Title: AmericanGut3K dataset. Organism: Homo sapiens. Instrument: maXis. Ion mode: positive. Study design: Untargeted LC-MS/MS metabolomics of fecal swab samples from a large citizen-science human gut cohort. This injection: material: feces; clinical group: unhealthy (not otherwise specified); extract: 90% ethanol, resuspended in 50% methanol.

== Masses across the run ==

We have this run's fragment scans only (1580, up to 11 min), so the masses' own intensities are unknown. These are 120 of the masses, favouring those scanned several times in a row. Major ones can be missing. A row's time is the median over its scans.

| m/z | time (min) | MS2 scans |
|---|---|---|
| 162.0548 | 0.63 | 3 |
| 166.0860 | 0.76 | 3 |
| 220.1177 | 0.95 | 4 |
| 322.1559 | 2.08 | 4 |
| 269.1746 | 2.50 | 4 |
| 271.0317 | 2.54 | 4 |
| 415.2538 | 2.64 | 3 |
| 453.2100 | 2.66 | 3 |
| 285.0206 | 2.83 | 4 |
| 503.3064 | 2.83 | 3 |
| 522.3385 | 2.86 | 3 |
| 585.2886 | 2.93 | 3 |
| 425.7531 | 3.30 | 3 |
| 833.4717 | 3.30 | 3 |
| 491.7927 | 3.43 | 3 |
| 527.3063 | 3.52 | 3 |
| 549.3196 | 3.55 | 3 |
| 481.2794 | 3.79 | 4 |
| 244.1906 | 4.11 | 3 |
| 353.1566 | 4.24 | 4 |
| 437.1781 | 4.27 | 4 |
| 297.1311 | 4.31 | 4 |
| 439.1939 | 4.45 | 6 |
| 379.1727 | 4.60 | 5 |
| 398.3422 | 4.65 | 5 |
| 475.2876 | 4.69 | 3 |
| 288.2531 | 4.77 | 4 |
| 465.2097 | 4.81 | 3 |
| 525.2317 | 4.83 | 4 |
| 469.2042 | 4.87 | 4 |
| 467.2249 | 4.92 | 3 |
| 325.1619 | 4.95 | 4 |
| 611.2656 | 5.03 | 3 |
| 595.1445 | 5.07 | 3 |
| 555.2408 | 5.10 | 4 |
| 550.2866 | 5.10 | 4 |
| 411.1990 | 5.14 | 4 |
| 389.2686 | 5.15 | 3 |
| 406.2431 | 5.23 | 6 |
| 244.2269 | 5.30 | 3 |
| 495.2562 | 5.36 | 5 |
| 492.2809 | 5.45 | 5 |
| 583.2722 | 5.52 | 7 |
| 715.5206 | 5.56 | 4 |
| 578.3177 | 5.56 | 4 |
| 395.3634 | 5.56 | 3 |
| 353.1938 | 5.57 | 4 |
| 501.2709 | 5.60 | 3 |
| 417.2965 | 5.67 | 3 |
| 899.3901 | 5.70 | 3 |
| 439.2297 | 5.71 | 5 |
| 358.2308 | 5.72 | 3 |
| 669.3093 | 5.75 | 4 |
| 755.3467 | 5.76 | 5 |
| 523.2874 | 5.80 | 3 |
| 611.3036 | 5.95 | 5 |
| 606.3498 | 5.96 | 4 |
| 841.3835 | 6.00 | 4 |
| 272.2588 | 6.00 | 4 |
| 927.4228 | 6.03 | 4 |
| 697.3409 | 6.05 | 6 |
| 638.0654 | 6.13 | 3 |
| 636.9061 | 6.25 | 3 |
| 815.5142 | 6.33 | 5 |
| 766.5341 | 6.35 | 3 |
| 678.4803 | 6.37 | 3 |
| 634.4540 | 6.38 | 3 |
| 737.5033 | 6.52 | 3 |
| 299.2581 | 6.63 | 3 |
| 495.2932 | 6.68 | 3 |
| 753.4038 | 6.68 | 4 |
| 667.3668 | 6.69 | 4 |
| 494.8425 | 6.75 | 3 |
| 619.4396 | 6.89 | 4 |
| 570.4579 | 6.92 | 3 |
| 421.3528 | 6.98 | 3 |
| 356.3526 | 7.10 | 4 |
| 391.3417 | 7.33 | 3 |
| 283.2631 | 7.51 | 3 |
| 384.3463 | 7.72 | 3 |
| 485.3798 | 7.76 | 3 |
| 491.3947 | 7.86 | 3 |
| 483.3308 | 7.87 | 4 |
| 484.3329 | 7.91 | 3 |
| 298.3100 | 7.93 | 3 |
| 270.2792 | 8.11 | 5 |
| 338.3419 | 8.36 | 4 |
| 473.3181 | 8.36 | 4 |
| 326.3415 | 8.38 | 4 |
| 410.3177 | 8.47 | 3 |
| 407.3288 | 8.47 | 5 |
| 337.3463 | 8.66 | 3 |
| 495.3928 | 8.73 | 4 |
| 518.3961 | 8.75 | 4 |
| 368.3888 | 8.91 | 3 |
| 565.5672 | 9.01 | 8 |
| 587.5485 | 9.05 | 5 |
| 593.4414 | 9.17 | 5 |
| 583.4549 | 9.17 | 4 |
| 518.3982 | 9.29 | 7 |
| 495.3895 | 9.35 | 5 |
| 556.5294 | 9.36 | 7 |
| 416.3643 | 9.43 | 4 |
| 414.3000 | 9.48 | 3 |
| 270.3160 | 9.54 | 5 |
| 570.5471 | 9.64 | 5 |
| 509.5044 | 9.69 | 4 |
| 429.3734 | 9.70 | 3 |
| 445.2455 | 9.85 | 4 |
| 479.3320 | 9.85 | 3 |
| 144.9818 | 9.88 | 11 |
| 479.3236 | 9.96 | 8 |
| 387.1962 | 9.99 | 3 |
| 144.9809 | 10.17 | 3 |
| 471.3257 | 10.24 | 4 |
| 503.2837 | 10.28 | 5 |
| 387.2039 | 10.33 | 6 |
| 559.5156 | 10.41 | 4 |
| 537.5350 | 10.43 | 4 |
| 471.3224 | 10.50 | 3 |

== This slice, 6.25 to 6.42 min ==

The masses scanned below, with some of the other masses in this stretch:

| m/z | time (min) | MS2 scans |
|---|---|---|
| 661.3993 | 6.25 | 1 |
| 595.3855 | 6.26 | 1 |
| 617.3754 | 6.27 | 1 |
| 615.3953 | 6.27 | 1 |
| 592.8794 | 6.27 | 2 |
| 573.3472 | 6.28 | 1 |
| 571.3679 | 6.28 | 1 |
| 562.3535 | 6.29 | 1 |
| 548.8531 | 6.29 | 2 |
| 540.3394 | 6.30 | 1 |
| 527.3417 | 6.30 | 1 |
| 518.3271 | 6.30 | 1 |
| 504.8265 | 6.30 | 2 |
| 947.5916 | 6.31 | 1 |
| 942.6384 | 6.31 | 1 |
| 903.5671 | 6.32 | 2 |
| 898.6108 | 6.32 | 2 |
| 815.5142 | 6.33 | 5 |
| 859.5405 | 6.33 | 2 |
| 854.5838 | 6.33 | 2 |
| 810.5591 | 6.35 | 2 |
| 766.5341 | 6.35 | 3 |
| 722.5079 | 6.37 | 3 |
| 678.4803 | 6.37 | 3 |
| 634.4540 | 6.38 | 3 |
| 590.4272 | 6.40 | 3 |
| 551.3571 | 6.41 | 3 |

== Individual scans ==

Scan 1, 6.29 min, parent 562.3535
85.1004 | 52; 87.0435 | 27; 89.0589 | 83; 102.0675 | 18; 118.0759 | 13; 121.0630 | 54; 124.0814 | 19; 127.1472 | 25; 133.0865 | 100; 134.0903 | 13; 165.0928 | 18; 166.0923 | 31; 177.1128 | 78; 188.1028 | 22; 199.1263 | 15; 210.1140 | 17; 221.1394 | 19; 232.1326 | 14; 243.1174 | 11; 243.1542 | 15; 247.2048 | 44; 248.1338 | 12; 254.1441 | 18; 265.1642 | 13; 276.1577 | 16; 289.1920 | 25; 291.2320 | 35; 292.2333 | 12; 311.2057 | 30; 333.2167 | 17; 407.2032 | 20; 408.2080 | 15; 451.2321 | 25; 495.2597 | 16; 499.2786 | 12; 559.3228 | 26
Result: Tentative composition C26H53NNaO10+. This ion alone may not settle the call.
Peak formulas, by exact mass: 311.2057 C14H31O7+ | 291.2320 C19H31O2+ | 265.1642 C12H25O6+ | 247.2048 C17H27O+ | 243.1174 C19H15+ | 232.1326 C14H18NO2+ | 177.1128 C8H17O4+ | 133.0865 C6H13O3+ | 127.1472 C9H19+ | 121.0630 C6H10NaO+ | 89.0589 C4H9O2+ | 87.0435 C4H7O2+ | 85.1004 C6H13+

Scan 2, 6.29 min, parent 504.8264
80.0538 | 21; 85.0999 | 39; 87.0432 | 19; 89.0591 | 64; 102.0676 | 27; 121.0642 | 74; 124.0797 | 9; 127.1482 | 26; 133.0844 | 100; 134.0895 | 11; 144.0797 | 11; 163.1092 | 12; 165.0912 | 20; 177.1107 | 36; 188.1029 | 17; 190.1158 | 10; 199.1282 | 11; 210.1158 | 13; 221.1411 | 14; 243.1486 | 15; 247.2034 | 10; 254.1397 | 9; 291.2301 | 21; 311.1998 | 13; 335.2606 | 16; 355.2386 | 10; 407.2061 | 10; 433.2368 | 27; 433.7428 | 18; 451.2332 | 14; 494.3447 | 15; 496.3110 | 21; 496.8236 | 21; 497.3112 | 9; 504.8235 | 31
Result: Low-mass fragments fit 144.0797 C10H10N+, 127.1482 C9H19+, 89.0591 C4H9O2+, 87.0432 C4H7O2+. Possible markers: 89.0591 (polyethylene glycol unit).

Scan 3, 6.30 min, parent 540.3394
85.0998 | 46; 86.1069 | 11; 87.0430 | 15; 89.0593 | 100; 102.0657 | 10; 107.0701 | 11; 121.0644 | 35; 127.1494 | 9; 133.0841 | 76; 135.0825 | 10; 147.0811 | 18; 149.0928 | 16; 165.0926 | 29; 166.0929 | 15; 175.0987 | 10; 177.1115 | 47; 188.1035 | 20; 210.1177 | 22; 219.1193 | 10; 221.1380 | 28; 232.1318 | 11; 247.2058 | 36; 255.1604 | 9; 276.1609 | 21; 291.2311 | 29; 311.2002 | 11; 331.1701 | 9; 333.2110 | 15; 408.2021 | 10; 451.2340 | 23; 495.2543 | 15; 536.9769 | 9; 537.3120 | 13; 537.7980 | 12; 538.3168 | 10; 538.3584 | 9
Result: Low-mass fragments fit 107.0701 C4H11O3+, 102.0657 C3H8N3O+, 89.0593 C4H9O2+, 87.0430 C4H7O2+. Possible markers: 89.0593 (polyethylene glycol unit).

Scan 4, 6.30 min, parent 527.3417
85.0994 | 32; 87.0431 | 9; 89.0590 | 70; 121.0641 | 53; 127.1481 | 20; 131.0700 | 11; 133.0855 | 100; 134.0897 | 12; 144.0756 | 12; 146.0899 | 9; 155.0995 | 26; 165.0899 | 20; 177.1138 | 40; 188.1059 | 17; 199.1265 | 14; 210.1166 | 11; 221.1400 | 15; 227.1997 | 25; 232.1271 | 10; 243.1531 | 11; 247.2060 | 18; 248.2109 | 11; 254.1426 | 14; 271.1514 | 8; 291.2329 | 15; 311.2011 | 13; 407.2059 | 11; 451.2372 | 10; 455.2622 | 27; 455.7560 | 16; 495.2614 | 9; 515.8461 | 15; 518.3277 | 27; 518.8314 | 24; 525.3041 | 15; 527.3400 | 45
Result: Tentative composition C25H51O11+. This scan alone may not settle the call.

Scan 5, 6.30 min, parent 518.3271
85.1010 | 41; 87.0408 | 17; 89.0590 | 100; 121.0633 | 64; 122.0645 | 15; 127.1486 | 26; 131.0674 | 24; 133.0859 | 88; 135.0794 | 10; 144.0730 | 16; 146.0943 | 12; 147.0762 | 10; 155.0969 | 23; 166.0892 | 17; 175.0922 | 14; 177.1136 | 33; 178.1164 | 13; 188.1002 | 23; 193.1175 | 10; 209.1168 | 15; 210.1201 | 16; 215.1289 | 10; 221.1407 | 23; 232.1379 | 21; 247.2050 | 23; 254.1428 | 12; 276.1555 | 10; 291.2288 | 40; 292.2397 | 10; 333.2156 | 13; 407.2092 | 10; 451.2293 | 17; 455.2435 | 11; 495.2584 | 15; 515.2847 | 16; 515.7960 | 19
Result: Tentative composition C28H49NNaO4S+.
Peak formulas, by exact mass: 292.2397 C19H32O2+• | 291.2288 C17H32NaO2+ | 276.1555 C14H23NNaO3+ | 254.1428 C10H24NO4S+ | 247.2050 C17H27O+ | 209.1168 C12H17O3+ | 166.0892 C6H16NO2S+ | 146.0943 C8H13NNa+ | 135.0794 C9H11O+ | 127.1486 C9H19+ | 85.1010 C6H13+

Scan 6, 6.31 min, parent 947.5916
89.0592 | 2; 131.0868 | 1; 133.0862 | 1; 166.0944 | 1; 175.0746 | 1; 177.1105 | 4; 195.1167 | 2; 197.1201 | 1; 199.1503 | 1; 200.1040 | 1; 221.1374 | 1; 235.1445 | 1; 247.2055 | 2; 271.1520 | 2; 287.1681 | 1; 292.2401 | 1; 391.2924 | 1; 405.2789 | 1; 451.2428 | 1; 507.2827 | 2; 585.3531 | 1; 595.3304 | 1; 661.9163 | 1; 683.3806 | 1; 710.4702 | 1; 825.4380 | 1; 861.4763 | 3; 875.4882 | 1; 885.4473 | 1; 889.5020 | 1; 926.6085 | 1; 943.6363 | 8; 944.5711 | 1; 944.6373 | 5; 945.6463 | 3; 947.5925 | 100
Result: Low-mass fragments fit 133.0862 C6H13O3+, 89.0592 C4H9O2+. Possible markers: 133.0862 (polyethylene glycol unit), 89.0592 (polyethylene glycol unit).

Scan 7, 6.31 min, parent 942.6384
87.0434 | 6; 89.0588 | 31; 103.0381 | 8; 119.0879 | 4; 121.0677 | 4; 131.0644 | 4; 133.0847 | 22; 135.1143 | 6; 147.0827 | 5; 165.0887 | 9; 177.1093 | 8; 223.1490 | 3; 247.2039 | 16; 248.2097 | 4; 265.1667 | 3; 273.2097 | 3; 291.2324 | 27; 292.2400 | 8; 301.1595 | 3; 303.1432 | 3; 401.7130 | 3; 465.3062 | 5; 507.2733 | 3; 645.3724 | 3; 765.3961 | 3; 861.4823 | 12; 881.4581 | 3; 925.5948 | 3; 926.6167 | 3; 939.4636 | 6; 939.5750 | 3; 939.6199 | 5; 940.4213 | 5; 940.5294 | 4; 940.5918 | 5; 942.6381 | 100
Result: Tentative composition C47H92NO17+.
Possible structures for C47H88O17 [M+NH4]+ (probability): CCCCCCCCCc1ccc(OCCOCCOCCOCCOCCOCCOCCOCCOCCOCCOCCOCCOCCOCCOCCOCCO)cc1, p=0.14 | CCCCCC(C)(CC)c1ccc(OCCOCCOCCOCCOCCOCCOCCOCCOCCOCCOCCOCCOCCOCCOCCOCCO)cc1, p=0.03 | other, p=0.83
Peak formulas, by exact mass: 942.6381 precursor | 507.2733 C31H39O6+ | 465.3062 C23H45O9+ | 303.1432 C14H23O7+ | 301.1595 C22H21O+ | 292.2400 C19H32O2+• | 291.2324 C19H31O2+ | 273.2097 C18H27NO+• | 247.2039 C17H27O+ | 223.1490 C17H19+ | 133.0847 C6H13O3+ | 103.0381 C4H7O3+ | 89.0588 C4H9O2+ | 87.0434 C4H7O2+

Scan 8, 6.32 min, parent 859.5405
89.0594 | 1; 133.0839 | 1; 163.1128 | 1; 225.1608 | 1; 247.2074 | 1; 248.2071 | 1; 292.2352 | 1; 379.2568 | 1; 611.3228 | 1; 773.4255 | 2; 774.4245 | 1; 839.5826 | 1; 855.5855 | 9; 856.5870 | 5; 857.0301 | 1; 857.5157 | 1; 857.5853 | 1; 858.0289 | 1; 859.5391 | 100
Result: Tentative composition C43H80NaO15+. This ion alone may not settle the call.

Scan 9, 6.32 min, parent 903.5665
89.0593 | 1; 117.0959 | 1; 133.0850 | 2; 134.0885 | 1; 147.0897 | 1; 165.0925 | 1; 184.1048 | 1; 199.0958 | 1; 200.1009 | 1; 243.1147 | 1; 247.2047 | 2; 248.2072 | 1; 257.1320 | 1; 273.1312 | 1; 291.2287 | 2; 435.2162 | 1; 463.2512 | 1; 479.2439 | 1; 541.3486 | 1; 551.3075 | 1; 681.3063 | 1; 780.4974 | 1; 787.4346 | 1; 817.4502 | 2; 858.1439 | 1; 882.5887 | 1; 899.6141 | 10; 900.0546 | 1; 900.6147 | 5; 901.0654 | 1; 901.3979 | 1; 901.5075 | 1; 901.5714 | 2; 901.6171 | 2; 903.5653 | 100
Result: Tentative composition C45H84NaO16+. This ion alone may not settle the call.

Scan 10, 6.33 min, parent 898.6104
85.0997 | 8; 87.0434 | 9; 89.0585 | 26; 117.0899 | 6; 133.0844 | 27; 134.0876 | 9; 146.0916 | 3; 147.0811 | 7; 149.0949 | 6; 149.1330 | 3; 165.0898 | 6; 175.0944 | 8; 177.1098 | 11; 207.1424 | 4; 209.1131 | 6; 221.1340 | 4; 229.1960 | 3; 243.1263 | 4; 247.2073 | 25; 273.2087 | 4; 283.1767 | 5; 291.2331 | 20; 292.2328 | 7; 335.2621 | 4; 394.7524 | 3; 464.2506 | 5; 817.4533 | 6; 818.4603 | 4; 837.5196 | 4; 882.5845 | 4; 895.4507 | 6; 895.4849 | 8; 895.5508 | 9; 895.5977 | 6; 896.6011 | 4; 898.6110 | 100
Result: Tentative composition C45H88NO16+. This scan alone may not settle the call.

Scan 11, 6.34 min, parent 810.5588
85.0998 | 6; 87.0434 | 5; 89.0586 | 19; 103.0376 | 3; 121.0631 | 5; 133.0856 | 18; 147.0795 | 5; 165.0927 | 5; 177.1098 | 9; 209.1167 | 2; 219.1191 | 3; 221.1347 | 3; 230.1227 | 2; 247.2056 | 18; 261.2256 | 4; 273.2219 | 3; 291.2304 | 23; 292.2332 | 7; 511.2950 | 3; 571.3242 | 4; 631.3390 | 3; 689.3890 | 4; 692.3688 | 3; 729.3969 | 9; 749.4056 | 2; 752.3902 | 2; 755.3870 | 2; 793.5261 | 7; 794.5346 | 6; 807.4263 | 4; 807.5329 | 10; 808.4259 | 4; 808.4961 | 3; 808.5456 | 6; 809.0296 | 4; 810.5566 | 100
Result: [M+NH4]+ of C41H76O14; best candidate, uncertain: CCCCCCCCCc1ccc(OCCOCCOCCOCCOCCOCCOCCOCCOCCOCCOCCOCCOCCO)cc1. This scan alone may not settle the call.
Possible structures for C41H76O14 [M+NH4]+ (probability): CCCCCCCCCc1ccc(OCCOCCOCCOCCOCCOCCOCCOCCOCCOCCOCCOCCOCCO)cc1, p=0.62 | other, p=0.38
Peak formulas, by exact mass: 810.5566 precursor | 793.5261 C41H77O14+ (loss of NH3) | 291.2304 C19H31O2+ | 273.2219 C19H29O+ | 247.2056 C17H27O+ | 209.1167 C12H17O3+ | 147.0795 C10H11O+ | 133.0856 C6H13O3+ | 89.0586 C4H9O2+ | 87.0434 C4H7O2+

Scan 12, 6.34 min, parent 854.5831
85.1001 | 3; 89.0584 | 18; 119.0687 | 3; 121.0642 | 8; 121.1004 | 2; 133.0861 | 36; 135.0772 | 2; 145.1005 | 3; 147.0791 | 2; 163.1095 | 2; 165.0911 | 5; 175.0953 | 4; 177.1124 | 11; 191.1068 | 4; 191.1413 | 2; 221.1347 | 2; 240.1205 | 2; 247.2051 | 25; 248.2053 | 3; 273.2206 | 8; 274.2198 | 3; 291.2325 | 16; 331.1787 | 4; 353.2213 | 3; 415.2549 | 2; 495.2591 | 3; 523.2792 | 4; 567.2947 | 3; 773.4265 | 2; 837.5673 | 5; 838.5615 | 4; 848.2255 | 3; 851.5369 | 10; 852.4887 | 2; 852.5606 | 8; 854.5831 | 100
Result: [M+NH4]+ of C43H80O15; a weak lead is CCCCCCCCCc1ccc(OCCOCCOCCOCCOCCOCCOCCOCCOCCOCCOCCOCCOCCOCCO)cc1 or something close to it.
Possible structures for C43H80O15 [M+NH4]+ (probability): CCCCCCCCCc1ccc(OCCOCCOCCOCCOCCOCCOCCOCCOCCOCCOCCOCCOCCOCCO)cc1, p=0.41 | CCCCCCC(C)(C)c1ccc(OCCOCCOCCOCCOCCOCCOCCOCCOCCOCCOCCOCCOCCOCCO)cc1, p=0.19 | other, p=0.40
Peak formulas, by exact mass: 854.5831 precursor | 415.2549 C18H39O10+ | 291.2325 C19H31O2+ | 273.2206 C19H29O+ | 247.2051 C17H27O+ | 191.1068 C12H15O2+ | 177.1124 C8H17O4+ | 175.0953 C8H15O4+ | 165.0911 C10H13O2+ | 147.0791 C10H11O+ | 145.1005 C11H13+ | 133.0861 C6H13O3+ | 121.1004 C9H13+ | 121.0642 C8H9O+ | 85.1001 C6H13+

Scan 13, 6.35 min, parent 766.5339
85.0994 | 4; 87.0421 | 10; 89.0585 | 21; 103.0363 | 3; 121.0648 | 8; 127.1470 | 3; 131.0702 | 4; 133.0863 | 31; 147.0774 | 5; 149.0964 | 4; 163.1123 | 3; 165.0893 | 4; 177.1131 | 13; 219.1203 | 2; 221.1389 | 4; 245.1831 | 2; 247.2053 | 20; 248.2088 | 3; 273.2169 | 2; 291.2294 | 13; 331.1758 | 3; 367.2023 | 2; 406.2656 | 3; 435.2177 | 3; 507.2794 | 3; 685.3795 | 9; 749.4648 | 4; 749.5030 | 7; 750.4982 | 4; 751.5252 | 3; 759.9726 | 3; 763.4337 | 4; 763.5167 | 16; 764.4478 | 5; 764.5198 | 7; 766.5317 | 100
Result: Tentative composition C39H76NO13+.
Possible structures for C39H72O13 [M+NH4]+ (probability): CCCCCCCCCc1ccc(OCCOCCOCCOCCOCCOCCOCCOCCOCCOCCOCCOCCO)cc1, p=0.48 | other, p=0.52
Peak formulas, by exact mass: 766.5317 precursor | 750.4982 C38H72NO13+ (loss of CH4) | 749.5030 C39H73O13+ (loss of NH3) | 507.2794 C24H43O11+ | 331.1758 C16H27O7+ | 291.2294 C19H31O2+ | 247.2053 C17H27O+ | 221.1389 C10H21O5+ | 163.1123 C11H15O+ | 149.0964 C10H13O+ | 133.0863 C6H13O3+ | 131.0702 C6H11O3+ | 127.1470 C9H19+ | 121.0648 C8H9O+ | 89.0585 C4H9O2+

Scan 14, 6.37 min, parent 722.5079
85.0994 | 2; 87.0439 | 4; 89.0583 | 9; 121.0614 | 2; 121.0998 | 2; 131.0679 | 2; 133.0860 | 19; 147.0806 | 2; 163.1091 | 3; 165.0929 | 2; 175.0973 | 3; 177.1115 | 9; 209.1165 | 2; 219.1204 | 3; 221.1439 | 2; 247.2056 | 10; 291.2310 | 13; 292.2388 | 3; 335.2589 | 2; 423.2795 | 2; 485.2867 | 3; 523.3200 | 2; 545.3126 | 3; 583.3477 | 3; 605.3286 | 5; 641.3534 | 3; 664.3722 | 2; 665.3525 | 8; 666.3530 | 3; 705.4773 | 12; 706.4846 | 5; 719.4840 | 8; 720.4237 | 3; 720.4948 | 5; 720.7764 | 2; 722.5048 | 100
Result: [M+NH4]+ of C37H68O12; best candidate, uncertain: CCCCCCCCCc1ccc(OCCOCCOCCOCCOCCOCCOCCOCCOCCOCCOCCO)cc1.
Possible structures for C37H68O12 [M+NH4]+ (probability): CCCCCCCCCc1ccc(OCCOCCOCCOCCOCCOCCOCCOCCOCCOCCOCCO)cc1, p=0.66 | other, p=0.34
Peak formulas, by exact mass: 722.5048 precursor | 705.4773 C37H69O12+ (loss of NH3) | 335.2589 C21H35O3+ | 292.2388 C19H32O2+• | 291.2310 C19H31O2+ | 247.2056 C17H27O+ | 209.1165 C12H17O3+ | 177.1115 C8H17O4+ | 147.0806 C10H11O+ | 133.0860 C6H13O3+ | 87.0439 C4H7O2+

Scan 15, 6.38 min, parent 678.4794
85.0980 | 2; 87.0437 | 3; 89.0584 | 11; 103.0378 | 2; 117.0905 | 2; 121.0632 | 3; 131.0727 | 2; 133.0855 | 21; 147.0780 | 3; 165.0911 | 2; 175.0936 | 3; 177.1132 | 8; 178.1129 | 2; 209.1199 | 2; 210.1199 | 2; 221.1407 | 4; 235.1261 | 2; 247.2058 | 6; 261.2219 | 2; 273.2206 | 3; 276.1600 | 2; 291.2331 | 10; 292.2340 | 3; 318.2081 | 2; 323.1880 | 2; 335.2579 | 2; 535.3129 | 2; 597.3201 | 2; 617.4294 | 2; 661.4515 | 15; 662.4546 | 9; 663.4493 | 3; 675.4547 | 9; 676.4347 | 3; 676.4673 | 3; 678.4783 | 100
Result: C35H68NO11+; most likely C35H64O11 as [M+NH4]+. No structure assigned.
Possible structures for C35H64O11 [M+NH4]+ (probability): CCCCCCCCCc1ccc(OCCOCCOCCOCCOCCOCCOCCOCCOCCOCCO)cc1, p=0.26 | CCCCCCC(C)(C)c1ccc(OCCOCCOCCOCCOCCOCCOCCOCCOCCOCCO)cc1, p=0.19 | other, p=0.55
Peak formulas, by exact mass: 678.4783 precursor | 661.4515 C35H65O11+ (loss of NH3) | 535.3129 C26H47O11+ | 335.2579 C21H35O3+ | 291.2331 C19H31O2+ | 276.1600 C16H22NO3+ | 273.2206 C19H29O+ | 261.2219 C18H29O+ | 247.2058 C17H27O+ | 221.1407 C13H19NO2+• | 165.0911 C10H13O2+ | 133.0855 C6H13O3+ | 117.0905 C6H13O2+ | 103.0378 C4H7O3+ | 87.0437 C4H7O2+

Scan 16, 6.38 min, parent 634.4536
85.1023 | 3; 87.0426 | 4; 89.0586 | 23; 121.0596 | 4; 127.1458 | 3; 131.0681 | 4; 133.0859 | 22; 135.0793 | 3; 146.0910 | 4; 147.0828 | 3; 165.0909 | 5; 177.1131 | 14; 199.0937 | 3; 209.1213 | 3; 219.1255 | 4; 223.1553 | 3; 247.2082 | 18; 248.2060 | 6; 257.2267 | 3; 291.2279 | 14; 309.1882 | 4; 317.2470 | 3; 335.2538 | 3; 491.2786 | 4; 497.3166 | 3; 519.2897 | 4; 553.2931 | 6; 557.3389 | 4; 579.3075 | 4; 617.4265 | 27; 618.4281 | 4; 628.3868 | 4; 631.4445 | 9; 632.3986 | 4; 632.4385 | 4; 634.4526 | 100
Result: [M+NH4]+ of C33H60O10; best candidate, uncertain: Nonoxynol-9, CCCCCCCCCc1ccc(OCCOCCOCCOCCOCCOCCOCCOCCOCCO)cc1.

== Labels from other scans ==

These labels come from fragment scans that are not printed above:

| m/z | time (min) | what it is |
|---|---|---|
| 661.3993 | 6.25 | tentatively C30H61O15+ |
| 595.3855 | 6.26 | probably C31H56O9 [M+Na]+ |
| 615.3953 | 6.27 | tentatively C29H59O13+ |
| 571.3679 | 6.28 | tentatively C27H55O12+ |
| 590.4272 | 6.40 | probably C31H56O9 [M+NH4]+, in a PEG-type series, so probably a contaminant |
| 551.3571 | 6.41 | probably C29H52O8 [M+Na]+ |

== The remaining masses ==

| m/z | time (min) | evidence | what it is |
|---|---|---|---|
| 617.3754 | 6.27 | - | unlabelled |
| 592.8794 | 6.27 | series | probably a PEG-type polymer or detergent, one of a series with steps of C2H4O |
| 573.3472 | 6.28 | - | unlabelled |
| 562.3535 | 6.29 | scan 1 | tentatively C26H53NNaO10+ |
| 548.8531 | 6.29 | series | probably a PEG-type polymer or detergent, one of a series with steps of C2H4O |
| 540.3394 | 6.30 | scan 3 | unlabelled |
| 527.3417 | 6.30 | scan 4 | tentatively C25H51O11+ |
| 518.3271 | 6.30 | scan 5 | tentatively C28H49NNaO4S+ |
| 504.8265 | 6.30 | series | probably a PEG-type polymer or detergent, one of a series with steps of C2H4O |
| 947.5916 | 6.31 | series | probably a PEG-type polymer or detergent, one of a series with steps of C2H4O |
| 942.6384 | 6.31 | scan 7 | tentatively C47H92NO17+, in a PEG-type series, so probably a contaminant |
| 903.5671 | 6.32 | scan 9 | tentatively C45H84NaO16+, in a PEG-type series, so probably a contaminant |
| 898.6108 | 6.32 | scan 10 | tentatively C45H88NO16+, in a PEG-type series, so probably a contaminant |
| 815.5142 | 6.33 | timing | probably [M+Na]+ of the molecule that gives 810.5591 (C41H76O14), usually a lab contaminant |
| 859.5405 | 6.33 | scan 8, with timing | probably [M+Na]+ of the molecule that gives 854.5838 (C43H80O15), usually a lab contaminant |
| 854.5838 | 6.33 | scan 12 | tentatively CCCCCCCCCc1ccc(OCCOCCOCCOCCOCCOCCOCCOCCOCCOCCOCCOCCOCCOCCO)cc1 or an isomer, C43H80O15 [M+NH4]+, usually a lab contaminant |
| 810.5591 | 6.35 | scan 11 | tentatively CCCCCCCCCc1ccc(OCCOCCOCCOCCOCCOCCOCCOCCOCCOCCOCCOCCOCCO)cc1, C41H76O14 [M+NH4]+, usually a lab contaminant |
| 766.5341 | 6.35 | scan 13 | tentatively C39H76NO13+, in a PEG-type series, so probably a contaminant |
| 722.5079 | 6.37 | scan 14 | tentatively CCCCCCCCCc1ccc(OCCOCCOCCOCCOCCOCCOCCOCCOCCOCCOCCO)cc1, C37H68O12 [M+NH4]+, usually a lab contaminant |
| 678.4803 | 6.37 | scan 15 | probably C35H64O11 [M+NH4]+, in a PEG-type series, so probably a contaminant |
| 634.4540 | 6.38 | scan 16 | tentatively Nonoxynol-9, C33H60O10 [M+NH4]+, usually a lab contaminant |

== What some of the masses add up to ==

- At 6.33 min, 2 masses probably come from one molecule, tentatively CCCCCCCCCc1ccc(OCCOCCOCCOCCOCCOCCOCCOCCOCCOCCOCCOCCOCCOCCO)cc1 or an isomer (C43H80O15), usually a lab contaminant: 854.5838 [M+NH4]+ and 859.5405 [M+Na]+.
- At 6.35 min, 2 masses probably come from one molecule, tentatively CCCCCCCCCc1ccc(OCCOCCOCCOCCOCCOCCOCCOCCOCCOCCOCCOCCOCCO)cc1 (C41H76O14), usually a lab contaminant: 810.5591 [M+NH4]+ and 815.5142 [M+Na]+.